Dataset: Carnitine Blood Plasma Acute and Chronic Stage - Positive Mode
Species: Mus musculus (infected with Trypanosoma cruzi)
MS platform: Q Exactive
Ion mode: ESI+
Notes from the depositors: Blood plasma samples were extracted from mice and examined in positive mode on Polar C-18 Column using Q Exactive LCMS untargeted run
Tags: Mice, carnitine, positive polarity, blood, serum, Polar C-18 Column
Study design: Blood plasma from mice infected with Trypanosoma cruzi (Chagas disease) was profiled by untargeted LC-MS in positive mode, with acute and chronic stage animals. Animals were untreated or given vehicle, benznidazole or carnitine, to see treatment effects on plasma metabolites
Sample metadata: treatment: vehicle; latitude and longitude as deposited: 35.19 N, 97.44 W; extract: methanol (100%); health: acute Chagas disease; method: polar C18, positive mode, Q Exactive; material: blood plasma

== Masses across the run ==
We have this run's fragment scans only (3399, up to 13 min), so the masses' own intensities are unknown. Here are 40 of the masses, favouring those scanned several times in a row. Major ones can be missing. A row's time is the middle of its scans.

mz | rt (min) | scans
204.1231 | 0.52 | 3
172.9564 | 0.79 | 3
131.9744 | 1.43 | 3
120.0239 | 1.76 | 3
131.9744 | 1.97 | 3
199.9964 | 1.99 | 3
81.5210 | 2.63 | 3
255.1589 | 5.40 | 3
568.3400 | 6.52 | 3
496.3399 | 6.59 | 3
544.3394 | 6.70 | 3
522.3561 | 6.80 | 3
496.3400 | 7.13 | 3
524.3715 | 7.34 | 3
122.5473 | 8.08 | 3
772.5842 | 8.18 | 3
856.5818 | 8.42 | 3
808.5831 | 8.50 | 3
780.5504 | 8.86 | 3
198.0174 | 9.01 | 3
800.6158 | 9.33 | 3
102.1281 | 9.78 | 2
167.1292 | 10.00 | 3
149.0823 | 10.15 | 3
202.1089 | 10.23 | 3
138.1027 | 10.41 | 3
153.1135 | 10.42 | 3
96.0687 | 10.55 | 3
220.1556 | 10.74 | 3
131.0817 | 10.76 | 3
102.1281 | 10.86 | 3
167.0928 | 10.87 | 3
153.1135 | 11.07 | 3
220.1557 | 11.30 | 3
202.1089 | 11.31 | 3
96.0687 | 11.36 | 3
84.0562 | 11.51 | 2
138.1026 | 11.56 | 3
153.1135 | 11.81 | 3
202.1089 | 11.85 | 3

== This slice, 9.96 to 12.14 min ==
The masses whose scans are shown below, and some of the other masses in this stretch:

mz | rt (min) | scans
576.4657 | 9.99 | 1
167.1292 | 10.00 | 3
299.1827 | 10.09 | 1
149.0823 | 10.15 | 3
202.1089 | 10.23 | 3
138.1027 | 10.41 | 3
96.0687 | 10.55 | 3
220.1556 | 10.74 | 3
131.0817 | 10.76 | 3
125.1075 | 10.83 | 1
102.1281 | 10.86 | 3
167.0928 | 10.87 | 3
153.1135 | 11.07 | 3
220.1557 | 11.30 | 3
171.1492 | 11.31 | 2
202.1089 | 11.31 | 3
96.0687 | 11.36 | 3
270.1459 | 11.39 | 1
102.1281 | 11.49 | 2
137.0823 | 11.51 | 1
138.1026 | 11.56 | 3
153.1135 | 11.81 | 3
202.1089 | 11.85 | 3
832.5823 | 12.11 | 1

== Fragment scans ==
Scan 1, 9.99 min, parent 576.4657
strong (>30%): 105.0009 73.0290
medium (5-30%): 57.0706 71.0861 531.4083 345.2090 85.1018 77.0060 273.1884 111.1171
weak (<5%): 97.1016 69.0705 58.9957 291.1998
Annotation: The ion is C32H66NO5S+. Class: Carboxylic acids and derivatives.
Peak formulas, by exact mass:
531.4083 C30H59O5S+ (C2H7N lost)
273.1884 C15H29O2S+
111.1171 C8H15+
105.0009 C3H5O2S+
97.1016 C7H13+
85.1018 C6H13+
77.0060 C2H5OS+
73.0290 C3H5O2+
71.0861 C5H11+
69.0705 C5H9+
58.9957 C2H3S+
57.0706 C4H9+

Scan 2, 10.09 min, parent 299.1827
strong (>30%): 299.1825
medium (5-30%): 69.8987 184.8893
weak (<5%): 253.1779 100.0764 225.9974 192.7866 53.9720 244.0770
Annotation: Losses from the precursor: CH2O2 to 253.1779.

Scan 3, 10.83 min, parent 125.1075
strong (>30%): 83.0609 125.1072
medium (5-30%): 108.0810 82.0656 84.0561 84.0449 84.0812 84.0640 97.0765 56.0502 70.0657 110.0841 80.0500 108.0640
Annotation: The ion is C7H13N2+.
Peak formulas, by exact mass:
125.1072 C7H13N2+ precursor
108.0810 C7H10N+ (NH3 lost)
97.0765 C5H9N2+ (C2H4 lost)
84.0812 C5H10N+ (C2H3N lost)
83.0609 C4H7N2+ (C3H6 lost)
82.0656 C5H8N+ (C2H5N lost)
80.0500 C5H6N+ (C2H7N lost)
70.0657 C4H8N+ (C3H5N lost)
56.0502 C3H6N+ (C4H7N lost)

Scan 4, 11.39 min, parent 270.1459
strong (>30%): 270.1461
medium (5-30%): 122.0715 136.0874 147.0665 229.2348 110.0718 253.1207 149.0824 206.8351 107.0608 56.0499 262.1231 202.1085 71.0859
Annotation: Ion formula probably C13H16N7+. This scan alone may not settle the call.
Candidates for C13H15N7 [M+H]+, with the chance of each:
Cc1nc(N(C)Cc2ncccn2)c2cnn(C)c2n1 0.27
2,4-bis(3,5-dimethylpyrazol-1-yl)-1,3,5-triazine, Cc1cc(C)n(-c2ncnc(-n3nc(C)cc3C)n2)n1 0.07
none of these 0.66
Peak formulas, by exact mass:
270.1461 C13H16N7+ precursor
253.1207 C13H13N6+ (NH3 lost)
202.1085 C10H12N5+ (C3H4N2 lost)
149.0824 C7H9N4+
147.0665 C7H7N4+
136.0874 C7H10N3+
122.0715 C6H8N3+
110.0718 C5H8N3+
107.0608 C6H7N2+
71.0859 C5H11+
56.0499 C3H6N+

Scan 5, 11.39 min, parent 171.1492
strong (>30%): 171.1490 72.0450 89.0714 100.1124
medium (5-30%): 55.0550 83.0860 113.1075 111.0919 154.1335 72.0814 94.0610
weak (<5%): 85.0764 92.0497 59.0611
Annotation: C9H19N2O+; most likely C9H18N2O as [M+H]+. No structure assigned.
Peak formulas, by exact mass:
171.1490 C9H19N2O+ precursor
113.1075 C6H13N2+ (C3H6O lost)
111.0919 C6H11N2+ (C3H8O lost)
100.1124 C6H14N+ (C3H5NO lost)
92.0497 C6H6N+
89.0714 C3H9N2O+ (C6H10 lost)
85.0764 C4H9N2+ (C5H10O lost)
83.0860 C6H11+ (C3H8N2O lost)
72.0814 C4H10N+ (C5H9NO lost)
72.0450 C3H6NO+ (C6H13N lost)
59.0611 C2H7N2+
55.0550 C4H7+

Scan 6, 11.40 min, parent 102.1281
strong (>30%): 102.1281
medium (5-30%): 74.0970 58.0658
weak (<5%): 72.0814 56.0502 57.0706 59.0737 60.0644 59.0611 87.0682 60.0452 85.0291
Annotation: Likely Triethylamine, CCN(CC)CC (C6H15N, [M+H]+). Class: Organonitrogen compounds.
Candidates for C6H15N [M+H]+, with the chance of each:
Triethylamine, CCN(CC)CC 0.75
none of these 0.25
Peak formulas, by exact mass:
102.1281 C6H16N+ precursor
74.0970 C4H12N+ (C2H4 lost)
72.0814 C4H10N+ (C2H6 lost)
58.0658 C3H8N+ (C3H8 lost)
57.0706 C4H9+ (C2H7N lost)

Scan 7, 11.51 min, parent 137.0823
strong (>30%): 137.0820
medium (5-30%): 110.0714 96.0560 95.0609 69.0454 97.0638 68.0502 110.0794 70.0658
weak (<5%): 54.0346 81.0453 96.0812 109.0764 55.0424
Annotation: The ion is C6H9N4+.
Peak formulas, by exact mass:
137.0820 C6H9N4+ precursor
110.0714 C5H8N3+ (HCN lost)
96.0560 C4H6N3+ (C2H3N lost)
95.0609 C5H7N2+ (CH2N2 lost)
81.0453 C4H5N2+ (C2H4N2 lost)
70.0658 C4H8N+ (C2HN3 lost)
69.0454 C3H5N2+ (C3H4N2 lost)
68.0502 C4H6N+ (C2H3N3 lost)
54.0346 C3H4N+ (C3H5N3 lost)

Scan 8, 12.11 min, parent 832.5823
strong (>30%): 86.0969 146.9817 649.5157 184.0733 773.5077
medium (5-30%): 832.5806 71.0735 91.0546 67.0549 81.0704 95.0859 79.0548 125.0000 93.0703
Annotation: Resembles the [M+Na]+ spectrum of PC 36:4 (m/z 804.5514); the precursor differs by +C2H4. Ion C46H84NNaO8P+, neutral C46H84NO8P. The link is tentative.
Peak formulas, by exact mass:
832.5806 C46H84NNaO8P+ precursor
773.5077 C43H75NaO8P+ (C3H9N lost)
146.9817 C2H5NaO4P+
95.0859 C7H11+
93.0703 C7H9+
91.0546 C7H7+
86.0969 C5H12N+
81.0704 C6H9+
79.0548 C6H7+

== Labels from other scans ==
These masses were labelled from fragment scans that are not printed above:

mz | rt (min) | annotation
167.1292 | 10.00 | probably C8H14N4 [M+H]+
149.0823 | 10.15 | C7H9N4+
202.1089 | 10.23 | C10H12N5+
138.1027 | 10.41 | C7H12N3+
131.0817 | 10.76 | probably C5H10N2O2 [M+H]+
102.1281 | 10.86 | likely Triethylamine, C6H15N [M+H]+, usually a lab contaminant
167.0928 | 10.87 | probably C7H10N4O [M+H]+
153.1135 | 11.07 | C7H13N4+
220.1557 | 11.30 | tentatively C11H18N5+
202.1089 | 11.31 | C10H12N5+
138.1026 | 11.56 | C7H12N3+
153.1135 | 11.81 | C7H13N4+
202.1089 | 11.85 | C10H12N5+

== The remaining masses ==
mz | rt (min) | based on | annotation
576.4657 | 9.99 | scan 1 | C32H66NO5S+
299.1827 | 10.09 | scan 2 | not assigned
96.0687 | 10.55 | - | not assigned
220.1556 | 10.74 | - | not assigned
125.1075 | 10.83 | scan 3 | C7H13N2+
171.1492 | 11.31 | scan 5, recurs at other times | probably C9H18N2O [M+H]+ (perhaps background, or a peak's tail)
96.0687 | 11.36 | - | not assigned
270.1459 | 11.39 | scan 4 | tentatively C13H16N7+
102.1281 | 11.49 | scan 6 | likely Triethylamine, C6H15N [M+H]+, usually a lab contaminant
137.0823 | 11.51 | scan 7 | C6H9N4+
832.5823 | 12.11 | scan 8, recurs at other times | probably C46H84NO8P [M+Na]+ (perhaps background, or a peak's tail)